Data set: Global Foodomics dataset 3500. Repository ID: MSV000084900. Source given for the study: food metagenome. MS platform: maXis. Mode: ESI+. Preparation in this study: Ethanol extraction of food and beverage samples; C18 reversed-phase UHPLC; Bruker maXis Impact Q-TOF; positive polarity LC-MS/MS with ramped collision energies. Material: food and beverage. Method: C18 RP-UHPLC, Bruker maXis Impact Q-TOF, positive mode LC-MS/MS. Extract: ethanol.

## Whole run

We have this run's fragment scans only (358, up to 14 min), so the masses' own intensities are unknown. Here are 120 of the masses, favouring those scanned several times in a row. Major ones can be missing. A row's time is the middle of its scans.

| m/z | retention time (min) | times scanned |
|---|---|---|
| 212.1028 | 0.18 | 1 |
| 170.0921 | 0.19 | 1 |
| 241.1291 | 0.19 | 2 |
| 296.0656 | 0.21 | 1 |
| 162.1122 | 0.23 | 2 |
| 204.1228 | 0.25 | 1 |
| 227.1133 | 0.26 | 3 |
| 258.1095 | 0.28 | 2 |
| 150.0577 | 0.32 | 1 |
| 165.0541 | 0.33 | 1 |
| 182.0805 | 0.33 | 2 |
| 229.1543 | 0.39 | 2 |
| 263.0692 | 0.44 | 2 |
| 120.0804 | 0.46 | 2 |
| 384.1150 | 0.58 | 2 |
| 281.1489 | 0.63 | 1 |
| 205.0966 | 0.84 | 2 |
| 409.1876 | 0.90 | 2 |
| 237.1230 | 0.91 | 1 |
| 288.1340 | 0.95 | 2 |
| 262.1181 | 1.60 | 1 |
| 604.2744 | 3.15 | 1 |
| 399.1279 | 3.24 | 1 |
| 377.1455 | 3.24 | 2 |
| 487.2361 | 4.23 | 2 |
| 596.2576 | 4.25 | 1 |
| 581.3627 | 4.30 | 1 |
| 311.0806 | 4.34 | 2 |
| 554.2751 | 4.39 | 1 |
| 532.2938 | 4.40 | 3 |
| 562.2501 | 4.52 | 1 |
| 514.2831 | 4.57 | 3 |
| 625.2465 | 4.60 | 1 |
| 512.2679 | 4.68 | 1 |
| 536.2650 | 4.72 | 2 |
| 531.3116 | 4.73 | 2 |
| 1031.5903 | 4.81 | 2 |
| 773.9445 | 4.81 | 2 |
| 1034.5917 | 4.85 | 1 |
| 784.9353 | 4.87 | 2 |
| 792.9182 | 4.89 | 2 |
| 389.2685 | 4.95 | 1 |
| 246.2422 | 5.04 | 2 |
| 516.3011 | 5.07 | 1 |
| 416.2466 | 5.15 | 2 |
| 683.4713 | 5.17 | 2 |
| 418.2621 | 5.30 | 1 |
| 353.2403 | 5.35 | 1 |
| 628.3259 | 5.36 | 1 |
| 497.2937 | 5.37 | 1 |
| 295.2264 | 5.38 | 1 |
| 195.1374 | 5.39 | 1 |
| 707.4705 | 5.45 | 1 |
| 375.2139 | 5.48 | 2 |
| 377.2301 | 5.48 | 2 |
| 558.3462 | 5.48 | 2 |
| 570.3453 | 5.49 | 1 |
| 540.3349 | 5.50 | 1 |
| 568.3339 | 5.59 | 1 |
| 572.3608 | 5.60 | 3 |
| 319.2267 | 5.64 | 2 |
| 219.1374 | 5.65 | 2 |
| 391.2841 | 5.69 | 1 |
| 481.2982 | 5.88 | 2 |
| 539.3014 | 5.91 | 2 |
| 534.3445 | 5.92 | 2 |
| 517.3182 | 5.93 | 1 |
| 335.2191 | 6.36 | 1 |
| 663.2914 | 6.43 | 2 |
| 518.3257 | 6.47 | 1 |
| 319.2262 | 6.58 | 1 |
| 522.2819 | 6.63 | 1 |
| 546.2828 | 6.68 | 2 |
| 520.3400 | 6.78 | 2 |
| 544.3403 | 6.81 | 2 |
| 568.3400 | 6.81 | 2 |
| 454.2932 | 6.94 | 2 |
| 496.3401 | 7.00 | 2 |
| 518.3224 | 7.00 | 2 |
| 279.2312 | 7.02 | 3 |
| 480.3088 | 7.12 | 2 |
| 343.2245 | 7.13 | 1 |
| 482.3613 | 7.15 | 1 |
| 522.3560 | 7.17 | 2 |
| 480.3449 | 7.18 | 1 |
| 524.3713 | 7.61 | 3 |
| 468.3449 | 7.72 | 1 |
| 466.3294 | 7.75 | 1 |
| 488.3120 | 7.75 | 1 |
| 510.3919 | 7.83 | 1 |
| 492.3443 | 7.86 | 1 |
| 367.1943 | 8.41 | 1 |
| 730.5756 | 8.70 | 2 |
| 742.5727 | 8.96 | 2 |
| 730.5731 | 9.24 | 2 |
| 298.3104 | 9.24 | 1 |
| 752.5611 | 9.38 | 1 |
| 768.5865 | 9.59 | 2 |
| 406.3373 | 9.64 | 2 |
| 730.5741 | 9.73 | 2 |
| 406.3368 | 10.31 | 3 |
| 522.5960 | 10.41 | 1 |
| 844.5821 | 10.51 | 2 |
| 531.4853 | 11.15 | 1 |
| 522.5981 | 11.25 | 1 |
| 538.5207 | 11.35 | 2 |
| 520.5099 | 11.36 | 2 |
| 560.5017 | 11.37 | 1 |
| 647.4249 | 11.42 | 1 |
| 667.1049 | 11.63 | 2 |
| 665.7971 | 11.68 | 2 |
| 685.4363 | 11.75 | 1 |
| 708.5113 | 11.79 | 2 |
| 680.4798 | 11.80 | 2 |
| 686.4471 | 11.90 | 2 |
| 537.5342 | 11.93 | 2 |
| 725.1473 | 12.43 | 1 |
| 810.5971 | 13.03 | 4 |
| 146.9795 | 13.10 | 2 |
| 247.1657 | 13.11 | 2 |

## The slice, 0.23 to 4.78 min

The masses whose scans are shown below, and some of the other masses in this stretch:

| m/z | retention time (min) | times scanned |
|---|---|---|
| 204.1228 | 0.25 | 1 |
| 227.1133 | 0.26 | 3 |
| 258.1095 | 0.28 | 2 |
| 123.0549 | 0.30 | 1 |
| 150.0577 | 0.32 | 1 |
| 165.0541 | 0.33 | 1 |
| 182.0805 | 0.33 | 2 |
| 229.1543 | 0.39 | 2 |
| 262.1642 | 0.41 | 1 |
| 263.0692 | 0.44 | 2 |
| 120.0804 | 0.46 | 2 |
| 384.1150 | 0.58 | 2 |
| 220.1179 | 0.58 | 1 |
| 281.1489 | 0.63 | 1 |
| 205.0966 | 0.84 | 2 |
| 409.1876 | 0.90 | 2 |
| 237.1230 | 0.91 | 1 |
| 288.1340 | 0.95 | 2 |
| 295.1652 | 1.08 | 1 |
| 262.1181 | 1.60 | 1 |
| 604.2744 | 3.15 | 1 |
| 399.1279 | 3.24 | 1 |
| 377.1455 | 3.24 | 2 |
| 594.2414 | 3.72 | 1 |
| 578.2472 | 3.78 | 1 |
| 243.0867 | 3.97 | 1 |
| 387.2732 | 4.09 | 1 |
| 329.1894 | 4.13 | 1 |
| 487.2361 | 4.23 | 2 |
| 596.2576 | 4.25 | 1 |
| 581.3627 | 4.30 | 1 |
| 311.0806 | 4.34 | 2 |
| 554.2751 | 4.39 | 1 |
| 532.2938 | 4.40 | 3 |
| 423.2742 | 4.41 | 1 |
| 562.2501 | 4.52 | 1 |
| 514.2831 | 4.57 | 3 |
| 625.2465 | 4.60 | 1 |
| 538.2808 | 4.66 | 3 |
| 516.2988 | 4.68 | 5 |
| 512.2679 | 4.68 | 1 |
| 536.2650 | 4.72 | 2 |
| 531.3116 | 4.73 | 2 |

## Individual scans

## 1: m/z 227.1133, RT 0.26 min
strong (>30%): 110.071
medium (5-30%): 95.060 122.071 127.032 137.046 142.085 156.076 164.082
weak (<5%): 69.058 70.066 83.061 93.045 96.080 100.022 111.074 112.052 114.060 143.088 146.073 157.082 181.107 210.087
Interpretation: Carnosine, C9H14N4O3, [M+H]+, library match (level 2). SMILES c1nc[nH]c1CC(N=C(O)CCN)C(=O)O. (Organic acids and derivatives / Peptidomimetics).
Fragment ions:
  210.087: C9H12N3O3+
  181.107: C8H13N4O+
  164.082: C8H10N3O+
  156.076: C6H10N3O2+
  122.071: C6H8N3+
  110.071: C5H8N3+ histidine immonium
  95.060: C5H7N2+
  93.045: C5H5N2+
  83.061: C4H7N2+ from *Cc1cnc[nH]1

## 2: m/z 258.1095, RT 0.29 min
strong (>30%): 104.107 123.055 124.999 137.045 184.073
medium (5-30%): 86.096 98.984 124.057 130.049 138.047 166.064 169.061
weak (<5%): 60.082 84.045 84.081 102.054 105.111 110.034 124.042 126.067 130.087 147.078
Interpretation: Ion formula C8H21NO6P+; adduct and structure open. Likely class: Glycerophospholipids.
Fragment ions:
  184.073: C5H15NO4P+
  169.061: C5H14O4P+
  130.049: C5H8NO3+
  124.999: C2H6O4P+
  104.107: C5H14NO+
  98.984: H4O4P+
  86.096: C5H12N+

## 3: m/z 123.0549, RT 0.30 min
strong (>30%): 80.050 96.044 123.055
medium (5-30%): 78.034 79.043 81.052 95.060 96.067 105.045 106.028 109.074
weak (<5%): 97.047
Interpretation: Ion formula C6H7N2O+; adduct and structure open. Likely class: Pyridines and derivatives.
Fragment ions:
  123.055: C6H7N2O+ (precursor)
  106.028: C6H4NO+
  105.045: C6H5N2+
  96.044: C5H6NO+
  95.060: C5H7N2+
  80.050: C5H6N+
  78.034: C5H4N+

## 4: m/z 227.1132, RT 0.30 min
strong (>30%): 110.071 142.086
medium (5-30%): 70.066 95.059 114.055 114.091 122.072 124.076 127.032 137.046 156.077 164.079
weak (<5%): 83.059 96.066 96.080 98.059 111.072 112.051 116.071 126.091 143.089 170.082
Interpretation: Likely Carnosine, NCCC(=O)NC(Cc1cnc[nH]1)C(=O)O (C9H14N4O3, [M+H]+).
Fragment ions:
  170.082: C8H12NO3+
  156.077: C6H10N3O2+ from *NC(Cc1cnc[nH]1)C(=O)O
  142.086: C7H12NO2+
  137.046: C5H5N4O+
  124.076: C7H10NO+
  122.072: C6H8N3+
  114.091: C6H12NO+
  114.055: C5H8NO2+
  110.071: C5H8N3+ histidine immonium
  95.059: C5H7N2+
  70.066: C4H8N+
Ranked candidates for C9H14N4O3 [M+H]+:
  0.81 Carnosine, NCCC(=O)NC(Cc1cnc[nH]1)C(=O)O
  0.19 none of these

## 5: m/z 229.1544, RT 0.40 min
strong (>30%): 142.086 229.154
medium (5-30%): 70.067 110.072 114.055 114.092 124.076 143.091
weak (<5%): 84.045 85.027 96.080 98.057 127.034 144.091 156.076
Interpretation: [M]+ of C11H21N2O3; best candidate, uncertain: Tmap, CC(C(=O)N1CCCC1C(=O)[O-])[N+](C)(C)C.
Fragment ions:
  229.154: C11H21N2O3+ (precursor)
  142.086: C7H12NO2+
  124.076: C7H10NO+
  114.092: C6H12NO+
  114.055: C5H8NO2+
Ranked candidates:
  0.67 Tmap, CC(C(=O)N1CCCC1C(=O)[O-])[N+](C)(C)C as [M]+
  0.03 C[N+](C)(C)CCC(=O)N1CCCC1C(=O)O as [M]+ (in silico)
  0.30 none of these

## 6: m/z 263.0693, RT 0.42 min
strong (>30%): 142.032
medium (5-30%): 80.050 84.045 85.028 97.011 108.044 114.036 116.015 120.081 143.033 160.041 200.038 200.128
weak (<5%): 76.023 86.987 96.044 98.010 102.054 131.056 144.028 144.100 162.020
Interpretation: Ion formula C9H15N2O5S+; adduct and structure open. Likely class: Carboxylic acids and derivatives.
Fragment ions:
  200.038: C8H10NO3S+
  160.041: C6H10NO2S+
  142.032: C6H8NOS+
  120.081: C8H10N+
  116.015: C4H6NOS+
  114.036: C5H8NS+
  108.044: C6H6NO+
  97.011: C5H5S+
  96.044: C5H6NO+
  85.028: C4H5O2+
  84.045: C4H6NO+
  80.050: C5H6N+
Ranked candidates for C9H16N2O6S [M+H-H2O]+:
  0.16 O=C(O)CCC(O)NC(CS)C(=O)NCC(=O)O (in silico)
  0.84 none of these

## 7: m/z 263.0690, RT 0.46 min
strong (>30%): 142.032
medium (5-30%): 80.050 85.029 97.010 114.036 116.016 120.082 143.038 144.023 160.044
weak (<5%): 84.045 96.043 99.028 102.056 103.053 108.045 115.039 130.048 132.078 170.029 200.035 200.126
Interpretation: Ion C9H15N2O5S+, likely [M+H]+ of C9H14N2O5S; structure open. Likely class: Carboxylic acids and derivatives.
Fragment ions:
  142.032: C6H8NOS+
  120.082: C8H10N+
  116.016: C4H6NOS+
  114.036: C5H8NS+
  108.045: C6H6NO+
  102.056: C4H8NO2+
  97.010: C5H5S+
  84.045: C4H6NO+
  80.050: C5H6N+

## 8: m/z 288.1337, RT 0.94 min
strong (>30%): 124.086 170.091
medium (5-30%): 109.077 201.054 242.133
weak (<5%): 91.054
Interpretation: Ion formula C15H18N3O3+; adduct and structure open. Likely class: Carboxylic acids and derivatives. This scan alone may not settle the call.
Fragment ions:
  201.054: C12H9O3+
  170.091: C7H12N3O2+
  124.086: C6H10N3+
  109.077: C6H9N2+
  91.054: C7H7+

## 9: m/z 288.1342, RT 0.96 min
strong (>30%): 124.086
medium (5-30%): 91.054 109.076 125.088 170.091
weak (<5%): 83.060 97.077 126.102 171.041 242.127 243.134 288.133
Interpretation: Ion formula C15H18N3O3+; adduct and structure open. Likely class: Carboxylic acids and derivatives.
Fragment ions:
  288.133: C15H18N3O3+ (precursor)
  242.127: C14H16N3O+
  170.091: C7H12N3O2+
  124.086: C6H10N3+
  109.076: C6H9N2+
  91.054: C7H7+

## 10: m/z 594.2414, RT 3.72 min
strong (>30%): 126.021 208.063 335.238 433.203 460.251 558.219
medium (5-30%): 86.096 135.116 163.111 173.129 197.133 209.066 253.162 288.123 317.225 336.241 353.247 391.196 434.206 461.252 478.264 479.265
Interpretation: Mass differences fit 2 H2O to 558.219. Fragments with one fitting formula: 135.116 C10H15+, 86.096 C5H12N+. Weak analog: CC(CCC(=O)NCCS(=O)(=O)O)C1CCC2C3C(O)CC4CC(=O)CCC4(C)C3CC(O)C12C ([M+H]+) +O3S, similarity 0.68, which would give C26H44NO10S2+.

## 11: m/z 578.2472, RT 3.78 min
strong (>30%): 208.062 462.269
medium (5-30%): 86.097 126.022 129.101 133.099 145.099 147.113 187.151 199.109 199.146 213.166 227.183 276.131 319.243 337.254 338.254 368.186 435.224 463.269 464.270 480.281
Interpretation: Tentatively 3-Sulfocholyltaurine, CC(CCC(=O)NCCS(=O)(=O)O)C1CCC2C3C(O)CC4CC(OS(=O)(=O)O)CCC4(C)C3CC(O)C12C or a related isomer (C26H45NO10S2, [M+H-H2O]+). Likely class: Steroids and steroid derivatives.
Fragment ions:
  435.224: C21H39O5S2+
  338.254: C16H36NO6+
  227.183: C14H27S+
  213.166: C13H25S+
  187.151: C11H23S+
  126.022: C2H8NO3S+
  86.097: C5H12N+
Ranked candidates:
  0.19 3-Sulfocholyltaurine, CC(CCC(=O)NCCS(=O)(=O)O)C1CCC2C3C(O)CC4CC(OS(=O)(=O)O)CCC4(C)C3CC(O)C12C as [M+H-H2O]+
  0.07 CC(CCC(=O)NCCS(=O)(=O)O)C1CCC2C3C(OS(=O)(=O)O)CC4CC(O)CCC4(C)C3CC(O)C12C as [M+H-H2O]+
  0.06 CC(CCC(=O)NCCS(=O)(=O)O)C1CCC2C3C(O)C=C4CC(OS(=O)(=O)O)CCC4(C)C3CCC12C as [M+H]+
  0.68 none of these

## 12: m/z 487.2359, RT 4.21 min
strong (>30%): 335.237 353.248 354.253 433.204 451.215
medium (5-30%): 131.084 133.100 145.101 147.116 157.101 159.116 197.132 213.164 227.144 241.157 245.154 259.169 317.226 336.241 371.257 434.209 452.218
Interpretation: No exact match. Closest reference: 3alpha,6beta,7beta,12alpha-Tetrahydroxy-5beta-cholan-24-oic Acid, CC(CCC(=O)O)C1CCC2C3C(O)C(O)C4CC(O)CCC4(C)C3CC(O)C12C ([M+H-H2O]+ 407.2792), shifted by +79.9568 (+O3S). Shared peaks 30, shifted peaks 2. Ion formula C24H39O8S+. The scaffold is a hypothesis.
Fragment ions:
  451.215: C24H35O6S+
  433.204: C24H33O5S+
  353.248: C21H37O2S+
  259.169: C17H23O2+
  245.154: C16H21O2+
  241.157: C17H21O+
  227.144: C16H19O+
  213.164: C16H21+
  197.132: C15H17+
  159.116: C12H15+
  157.101: C12H13+
  147.116: C11H15+
  145.101: C11H13+
  133.100: C10H13+

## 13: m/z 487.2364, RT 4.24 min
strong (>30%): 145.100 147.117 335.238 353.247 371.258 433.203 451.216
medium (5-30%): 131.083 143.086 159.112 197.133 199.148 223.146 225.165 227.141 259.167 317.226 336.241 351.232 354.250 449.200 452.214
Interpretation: Ion formula probably C24H39O8S+.
Fragment ions:
  451.216: C24H35O6S+
  433.203: C24H33O5S+
  371.258: C21H39O3S+
  335.238: C21H35OS+
  259.167: C17H23O2+
  227.141: C16H19O+
  199.148: C15H19+
  197.133: C15H17+
  147.117: C11H15+
  143.086: C11H11+

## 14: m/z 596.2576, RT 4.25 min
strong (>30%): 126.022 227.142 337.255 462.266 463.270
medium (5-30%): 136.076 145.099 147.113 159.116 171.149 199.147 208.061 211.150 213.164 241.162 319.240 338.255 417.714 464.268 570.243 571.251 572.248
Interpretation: Tentatively 3-Sulfocholyltaurine, CC(CCC(=O)NCCS(=O)(=O)O)C1CCC2C3C(O)CC4CC(OS(=O)(=O)O)CCC4(C)C3CC(O)C12C or a related isomer (C26H45NO10S2, [M+H]+). Likely class: Steroids and steroid derivatives.
Fragment ions:
  462.266: C22H40NO9+
  338.255: C16H36NO6+
  337.255: C21H37OS+
  319.240: C24H31+
  241.162: C14H25OS+
  227.142: C16H19O+
  213.164: C16H21+
  208.061: C10H10NO4+
  199.147: C15H19+
  159.116: C12H15+
  136.076: C8H10NO+
  126.022: C2H8NO3S+
Ranked candidates for C26H45NO10S2 [M+H]+:
  0.40 3-Sulfocholyltaurine, CC(CCC(=O)NCCS(=O)(=O)O)C1CCC2C3C(O)CC4CC(OS(=O)(=O)O)CCC4(C)C3CC(O)C12C
  0.13 CC(CCC(=O)NCCS(=O)(=O)O)C1CCC2C3C(OS(=O)(=O)O)CC4CC(O)CCC4(C)C3CC(O)C12C
  0.06 CC(CCC(=O)NCCS(=O)(=O)O)C1CCC2C3C(OS(=O)(=O)O)C(O)C4CC(O)CCC4(C)C3CCC12C
  0.41 none of these

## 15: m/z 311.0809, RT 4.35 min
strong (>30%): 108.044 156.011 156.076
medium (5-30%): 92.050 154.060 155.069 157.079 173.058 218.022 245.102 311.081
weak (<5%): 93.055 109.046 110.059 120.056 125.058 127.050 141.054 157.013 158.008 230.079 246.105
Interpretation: Likely Sulfadimethoxine, COc1cc(NS(=O)(=O)c2ccc(N)cc2)nc(OC)n1 (C12H14N4O4S, [M+H]+). Likely class: Benzene and substituted derivatives.
Fragment ions:
  311.081: C12H15N4O4S+ (precursor)
  245.102: C12H13N4O2+
  218.022: C6H8N3O4S+ from *S(=O)(=O)Nc1cc(OC)nc(OC)n1
  156.076: C6H10N3O2+ from *Nc1cc(OC)nc(OC)n1
  156.011: C6H6NO2S+ from *S(=O)(=O)c1ccc(N)cc1
  155.069: C8H11O3+
  154.060: C6H8N3O2+ from *Nc1cc(OC)nc(OC)n1
  141.054: C7H9O3+
  108.044: C6H6NO+
  92.050: C6H6N+ from *c1ccc(N)cc1
Ranked candidates for C12H14N4O4S [M+H]+:
  0.79 Sulfadimethoxine, COc1cc(NS(=O)(=O)c2ccc(N)cc2)nc(OC)n1
  0.09 sulphamoprine, COc1cc(OC)nc(NS(=O)(=O)c2ccc(N)cc2)n1
  0.05 Sulfadoxine, COc1ncnc(NS(=O)(=O)c2ccc(N)cc2)c1OC
  0.07 none of these

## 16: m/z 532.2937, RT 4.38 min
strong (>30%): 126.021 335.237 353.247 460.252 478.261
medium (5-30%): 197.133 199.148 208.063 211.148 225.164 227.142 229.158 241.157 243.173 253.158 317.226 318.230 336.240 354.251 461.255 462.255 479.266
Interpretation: Ion C26H46NO8S+, likely [M+H]+ of C26H45NO8S; structure open. Likely class: Steroids and steroid derivatives.
Fragment ions:
  478.261: C26H40NO5S+
  460.252: C26H38NO4S+
  353.247: C24H33O2+
  335.237: C24H31O+
  317.226: C24H29+
  253.158: C18H21O+
  243.173: C17H23O+
  241.157: C17H21O+
  229.158: C16H21O+
  227.142: C16H19O+
  225.164: C17H21+
  211.148: C16H19+
  208.063: C7H14NO4S+
  199.148: C15H19+
  126.021: C2H8NO3S+
Ranked candidates for C26H45NO8S [M+H]+:
  0.04 CC(CCC(=O)NCCS(=O)(=O)O)C1CCC2(O)C3C(O)CC4CC(O)CC(O)C4(C)C3CCC12C
  0.03 CC(CCC(=O)NCCS(=O)(=O)O)C1CCC2C3C(O)C(O)C4CC(O)CCC4(C)C3CC(O)C12C (in silico)
  0.03 CC(CCC(=O)NCCS(=O)(=O)O)C1CCC2C3C(O)CC4CC(O)CC(O)C4(C)C3CC(O)C12C (in silico)
  0.90 none of these

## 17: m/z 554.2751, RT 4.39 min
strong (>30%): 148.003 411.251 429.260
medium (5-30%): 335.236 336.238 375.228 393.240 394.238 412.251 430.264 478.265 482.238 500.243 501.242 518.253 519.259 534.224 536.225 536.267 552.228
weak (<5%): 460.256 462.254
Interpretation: Comes out with scan 16, and the two masses fit one molecule, C26H45NO8S, as [M+H]+ there and [M+Na]+ here. So this ion is probably C26H45NNaO8S+.
Fragment ions:
  536.267: C26H43NNaO7S+
  429.260: C24H38NaO5+
  336.238: C16H34NO6+

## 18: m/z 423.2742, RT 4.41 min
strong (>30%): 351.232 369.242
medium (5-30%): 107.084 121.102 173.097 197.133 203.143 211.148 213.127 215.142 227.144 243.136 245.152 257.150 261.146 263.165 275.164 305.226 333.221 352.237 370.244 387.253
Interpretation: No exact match. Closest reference: 3alpha,6beta,7beta,12alpha-Tetrahydroxy-5beta-cholan-24-oic Acid, CC(CCC(=O)O)C1CCC2C3C(O)C(O)C4CC(O)CCC4(C)C3CC(O)C12C ([M+H-H2O]+ 407.2792), shifted by +15.9949 (+O). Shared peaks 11, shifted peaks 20. Ion formula C24H39O6+. The link is tentative.
Fragment ions:
  387.253: C24H35O4+
  369.242: C24H33O3+
  351.232: C24H31O2+
  333.221: C24H29O+
  275.164: C17H23O3+
  261.146: C16H21O3+
  245.152: C16H21O2+
  227.144: C16H19O+
  215.142: C15H19O+
  213.127: C15H17O+
  211.148: C16H19+
  203.143: C14H19O+
  197.133: C15H17+
  173.097: C12H13O+

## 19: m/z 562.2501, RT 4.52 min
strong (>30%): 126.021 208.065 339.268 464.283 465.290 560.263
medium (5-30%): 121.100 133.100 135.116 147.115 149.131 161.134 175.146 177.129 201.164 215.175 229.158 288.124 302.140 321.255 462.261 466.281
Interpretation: The ion is best explained as C26H44NO8S2+.
Fragment ions:
  465.290: C26H43NO4S+•
  464.283: C26H42NO4S+
  339.268: C24H35O+
  321.255: C24H33+
  302.140: C14H24NO4S+
  229.158: C16H21O+
  201.164: C15H21+
  135.116: C10H15+
  133.100: C10H13+
  126.021: C2H8NO3S+
  121.100: C9H13+

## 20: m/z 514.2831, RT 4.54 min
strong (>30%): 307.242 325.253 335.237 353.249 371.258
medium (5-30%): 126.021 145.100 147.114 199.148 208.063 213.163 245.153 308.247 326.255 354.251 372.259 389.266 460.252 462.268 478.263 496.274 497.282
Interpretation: Tentatively CC(CCC(=O)NCCS(=O)(=O)O)C1CCC2C3C(O)CC4CC(O)CCC4(C)C3CC(=O)C12C or a related isomer (C26H43NO7S, [M+H]+). Likely class: Steroids and steroid derivatives.
Fragment ions:
  496.274: C26H42NO6S+
  478.263: C26H40NO5S+
  460.252: C26H38NO4S+
  389.266: C24H37O4+
  335.237: C24H31O+
  325.253: C23H33O+
  307.242: C23H31+
  245.153: C16H21O2+
  213.163: C16H21+
  208.063: C7H14NO4S+
  199.148: C15H19+
  145.100: C11H13+
  126.021: C2H8NO3S+
Ranked candidates for C26H43NO7S [M+H]+:
  0.41 CC(CCC(=O)NCCS(=O)(=O)O)C1CCC2C3C(O)CC4CC(O)CCC4(C)C3CC(=O)C12C
  0.59 none of these

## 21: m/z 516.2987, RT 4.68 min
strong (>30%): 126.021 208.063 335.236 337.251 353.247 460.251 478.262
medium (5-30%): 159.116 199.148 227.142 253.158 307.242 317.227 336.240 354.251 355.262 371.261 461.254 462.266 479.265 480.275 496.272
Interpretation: Likely Taurocholic acid, CC(CCC(=O)NCCS(=O)(=O)O)C1CCC2C3C(O)CC4CC(O)CCC4(C)C3CC(O)C12C or a close isomer (C26H45NO7S, [M+H]+). Likely class: Steroids and steroid derivatives.
Fragment ions:
  480.275: C26H42NO5S+
  462.266: C26H40NO4S+
  371.261: C21H39O3S+
  355.262: C24H35O2+
  353.247: C24H33O2+
  337.251: C24H33O+
  335.236: C24H31O+
  307.242: C23H31+
  253.158: C18H21O+
  227.142: C16H19O+
  208.063: C7H14NO4S+
  199.148: C15H19+
  159.116: C12H15+
  126.021: C2H8NO3S+
Ranked candidates for C26H45NO7S [M+H]+:
  0.06 Taurocholic acid, CC(CCC(=O)NCCS(=O)(=O)O)C1CCC2C3C(O)CC4CC(O)CCC4(C)C3CC(O)C12C
  0.06 CC(CCC(=O)NCCS(=O)(=O)O)C1CCC2C3(O)CCC4CC(O)CCC4(C)C3CC(O)C12C
  0.06 CC(CCC(=O)O)C1CCC2C3C(O)CC4CC(O)CC(S(=O)(=O)CCN)C4(C)C3CC(O)C12C
  0.82 none of these

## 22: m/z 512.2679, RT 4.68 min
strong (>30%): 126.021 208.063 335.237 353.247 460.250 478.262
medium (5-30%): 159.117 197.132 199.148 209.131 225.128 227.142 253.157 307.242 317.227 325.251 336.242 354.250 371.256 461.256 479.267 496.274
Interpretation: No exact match. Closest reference: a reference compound, CC(CCC(=O)NCCS(=O)(=O)O)C1CCC2C3C(O)CC4CC(=O)CCC4(C)C3CC(O)C12C ([M+H]+ 514.2833), shifted by -2.0157 (-H2). (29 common, 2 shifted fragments) Ion C26H42NO7S+, neutral C26H41NO7S. Reads as two fewer hydrogens (one more ring or double bond). The scaffold is a hypothesis.
Fragment ions:
  353.247: C24H33O2+
  335.237: C24H31O+
  253.157: C18H21O+
  227.142: C16H19O+
  225.128: C16H17O+
  209.131: C16H17+
  208.063: C7H14NO4S+
  199.148: C15H19+
  197.132: C15H17+
  159.117: C12H15+
  126.021: C2H8NO3S+

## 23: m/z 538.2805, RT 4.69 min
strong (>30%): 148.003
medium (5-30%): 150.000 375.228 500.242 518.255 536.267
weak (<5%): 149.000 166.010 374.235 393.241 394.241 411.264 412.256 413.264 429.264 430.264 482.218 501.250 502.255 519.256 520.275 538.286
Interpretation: Appears at about the same time as scan 21, and together they fit one molecule, C26H45NO7S, as [M+H]+ there and [M+Na]+ here. So this ion is probably C26H45NNaO7S+.
Ranked candidates for C26H45NO7S [M+Na]+:
  0.05 CC(CCC(=O)NCCS(=O)(=O)O)C1CCC2C3(O)CCC4CC(O)CCC4(C)C3CC(O)C12C
  0.04 CC(CCC(=O)NCCS(=O)(=O)O)C1CCC2C3CC(O)C4CC(O)CCC4(C)C3CC(O)C12C
  0.03 taurohyocholic acid, CC(CCC(=O)NCCS(=O)(=O)O)C1CCC2C3C(O)C(O)C4CC(O)CCC4(C)C3CCC12C
  0.88 none of these

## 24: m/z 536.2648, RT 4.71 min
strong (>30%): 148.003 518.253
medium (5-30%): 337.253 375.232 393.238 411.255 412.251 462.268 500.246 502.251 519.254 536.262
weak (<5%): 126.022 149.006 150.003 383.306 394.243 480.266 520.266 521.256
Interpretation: Tentatively CC(CCC(=O)NCCS(=O)(=O)O)C1CCC2C3C(O)CC4CC(O)CCC4(C)C3CC(=O)C12C or a related isomer (C26H43NO7S, [M+Na]+). Likely class: Steroids and steroid derivatives.
Fragment ions:
  536.262: C26H43NNaO7S+ (precursor)
  518.253: C26H41NNaO6S+
  462.268: C26H40NO4S+
  126.022: C2H8NO3S+

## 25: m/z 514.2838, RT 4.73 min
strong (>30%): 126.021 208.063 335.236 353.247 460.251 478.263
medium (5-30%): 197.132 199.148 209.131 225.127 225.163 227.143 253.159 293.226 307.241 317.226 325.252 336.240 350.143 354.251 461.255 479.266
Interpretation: [M+H]+ of C26H43NO7S; best candidate, uncertain: 7-oxo-taurodeoxycholate, CC(CCC(=O)NCCS(=O)(=O)O)C1CCC2C3C(=O)CC4CC(O)CCC4(C)C3CC(O)C12C. Likely class: Steroids and steroid derivatives.
Fragment ions:
  478.263: C26H40NO5S+
  460.251: C26H38NO4S+
  353.247: C24H33O2+
  335.236: C24H31O+
  325.252: C23H33O+
  317.226: C24H29+
  307.241: C23H31+
  253.159: C18H21O+
  227.143: C16H19O+
  225.163: C17H21+
  225.127: C16H17O+
  209.131: C16H17+
  208.063: C7H14NO4S+
  199.148: C15H19+
  197.132: C15H17+
  126.021: C2H8NO3S+
Ranked candidates for C26H43NO7S [M+H]+:
  0.51 7-oxo-taurodeoxycholate, CC(CCC(=O)NCCS(=O)(=O)O)C1CCC2C3C(=O)CC4CC(O)CCC4(C)C3CC(O)C12C
  0.49 none of these

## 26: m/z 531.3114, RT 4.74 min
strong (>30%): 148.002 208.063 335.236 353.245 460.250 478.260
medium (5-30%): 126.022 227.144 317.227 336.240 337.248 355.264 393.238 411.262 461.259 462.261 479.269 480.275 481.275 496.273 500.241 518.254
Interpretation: Comes out with scan 24, and the two masses fit one molecule, C26H43NO7S, as [M+Na]+ there and [M+NH4]+ here. So this ion is probably C26H47N2O7S+.
Fragment ions:
  496.273: C26H42NO6S+
  481.275: C25H41N2O5S+
  479.269: C26H41NO5S+•
  478.260: C26H40NO5S+
  461.259: C26H39NO4S+•
  460.250: C26H38NO4S+
  411.262: C25H35N2O3+
  393.238: C21H33N2O5+
  337.248: C19H33N2O3+
  227.144: C16H19O+
  208.063: C7H14NO4S+
  126.022: C2H8NO3S+
Ranked candidates for C26H43NO7S [M+NH4]+:
  0.17 7-oxo-taurodeoxycholate, CC(CCC(=O)NCCS(=O)(=O)O)C1CCC2C3C(=O)CC4CC(O)CCC4(C)C3CC(O)C12C
  0.03 CC(C=CC(=O)NCCS(=O)(=O)O)C1CCC2C3C(O)C(O)C4CC(O)CCC4(C)C3CCC12C
  0.80 none of these

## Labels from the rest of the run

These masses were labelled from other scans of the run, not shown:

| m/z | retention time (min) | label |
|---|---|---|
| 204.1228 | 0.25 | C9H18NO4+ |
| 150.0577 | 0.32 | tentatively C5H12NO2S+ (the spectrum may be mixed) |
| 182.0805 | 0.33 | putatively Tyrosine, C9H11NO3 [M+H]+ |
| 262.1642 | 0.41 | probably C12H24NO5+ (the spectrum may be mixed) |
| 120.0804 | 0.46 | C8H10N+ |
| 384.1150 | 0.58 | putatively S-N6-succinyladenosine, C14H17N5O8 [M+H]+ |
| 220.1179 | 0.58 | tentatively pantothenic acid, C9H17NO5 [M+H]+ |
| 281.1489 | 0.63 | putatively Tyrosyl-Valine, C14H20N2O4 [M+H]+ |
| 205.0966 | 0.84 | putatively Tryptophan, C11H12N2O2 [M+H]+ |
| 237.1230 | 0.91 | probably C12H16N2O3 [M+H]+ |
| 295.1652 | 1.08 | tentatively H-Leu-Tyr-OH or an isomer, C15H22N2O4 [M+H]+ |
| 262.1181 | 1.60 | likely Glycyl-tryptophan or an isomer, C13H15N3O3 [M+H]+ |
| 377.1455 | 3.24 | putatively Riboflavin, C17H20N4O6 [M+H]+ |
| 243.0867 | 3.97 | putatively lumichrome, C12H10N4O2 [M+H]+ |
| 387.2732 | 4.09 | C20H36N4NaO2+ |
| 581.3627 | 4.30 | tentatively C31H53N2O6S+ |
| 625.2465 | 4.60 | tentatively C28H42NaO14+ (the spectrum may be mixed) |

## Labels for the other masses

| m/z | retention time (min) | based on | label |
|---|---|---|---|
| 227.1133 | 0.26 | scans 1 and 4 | putatively Carnosine, C9H14N4O3 [M+H]+ |
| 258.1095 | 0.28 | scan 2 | C8H21NO6P+ |
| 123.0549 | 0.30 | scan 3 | C6H7N2O+ |
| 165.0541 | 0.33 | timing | probably [M+H-NH3]+ of the molecule that gives 182.0805 (putatively Tyrosine) |
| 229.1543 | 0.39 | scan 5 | tentatively Tmap, C11H21N2O3 [M]+ |
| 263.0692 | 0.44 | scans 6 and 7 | probably C9H14N2O5S [M+H]+ |
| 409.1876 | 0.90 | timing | probably [2M+H]+ of the molecule that gives 205.0966 (putatively Tryptophan) |
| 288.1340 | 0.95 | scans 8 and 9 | probably C15H18N3O3+ |
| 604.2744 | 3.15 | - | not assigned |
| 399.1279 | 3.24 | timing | probably [M+Na]+ of the molecule that gives 377.1455 (putatively Riboflavin) |
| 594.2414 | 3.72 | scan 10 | not assigned |
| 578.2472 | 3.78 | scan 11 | tentatively 3-Sulfocholyltaurine or an isomer, C26H45NO10S2 [M+H-H2O]+ |
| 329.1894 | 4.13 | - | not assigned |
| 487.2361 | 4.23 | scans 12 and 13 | C24H39O8S+ |
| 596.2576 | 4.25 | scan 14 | tentatively 3-Sulfocholyltaurine or an isomer, C26H45NO10S2 [M+H]+ |
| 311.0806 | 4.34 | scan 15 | likely Sulfadimethoxine, C12H14N4O4S [M+H]+, often an added standard |
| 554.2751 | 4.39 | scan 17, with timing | probably [M+Na]+ of the molecule that gives 532.2938 (C26H45NO8S) |
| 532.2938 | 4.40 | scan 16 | probably C26H45NO8S [M+H]+ |
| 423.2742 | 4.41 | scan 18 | C24H39O6+ |
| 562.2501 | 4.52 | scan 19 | C26H44NO8S2+ |
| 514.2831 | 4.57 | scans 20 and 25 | tentatively CC(CCC(=O)NCCS(=O)(=O)O)C1CCC2C3C(O)CC4CC(O)CCC4(C)C3CC(=O)C12C or an isomer, C26H43NO7S [M+H]+ |
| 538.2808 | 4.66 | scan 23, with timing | probably [M+Na]+ of the molecule that gives 516.2988 (likely Taurocholic acid or an isomer) |
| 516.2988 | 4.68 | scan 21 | likely Taurocholic acid or an isomer, C26H45NO7S [M+H]+ |
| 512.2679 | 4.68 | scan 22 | probably C26H41NO7S [M+H]+ |
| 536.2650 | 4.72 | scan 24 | tentatively CC(CCC(=O)NCCS(=O)(=O)O)C1CCC2C3C(O)CC4CC(O)CCC4(C)C3CC(=O)C12C or an isomer, C26H43NO7S [M+Na]+ |
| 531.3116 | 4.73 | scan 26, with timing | probably [M+NH4]+ of the molecule that gives 536.2650 (C26H43NO7S) |

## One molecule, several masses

- At 0.33 min, 2 masses probably come from one molecule, putatively Tyrosine (C9H11NO3): 182.0805 [M+H]+ and 165.0541 [M+H-NH3]+.
- At 0.84 min, 2 masses probably come from one molecule, putatively Tryptophan (C11H12N2O2): 205.0966 [M+H]+ and 409.1876 [2M+H]+.
- At 3.24 min, 2 masses probably come from one molecule, putatively Riboflavin (C17H20N4O6): 377.1455 [M+H]+ and 399.1279 [M+Na]+.
- At 4.40 min, 2 masses probably come from one molecule, C26H45NO8S: 532.2938 [M+H]+ and 554.2751 [M+Na]+.
- At 4.68 min, 2 masses probably come from one molecule, likely Taurocholic acid or an isomer (C26H45NO7S): 516.2988 [M+H]+ and 538.2808 [M+Na]+.
- At 4.72 min, 2 masses probably come from one molecule, tentatively CC(CCC(=O)NCCS(=O)(=O)O)C1CCC2C3C(O)CC4CC(O)CCC4(C)C3CC(=O)C12C or an isomer (C26H43NO7S): 536.2650 [M+Na]+ and 531.3116 [M+NH4]+.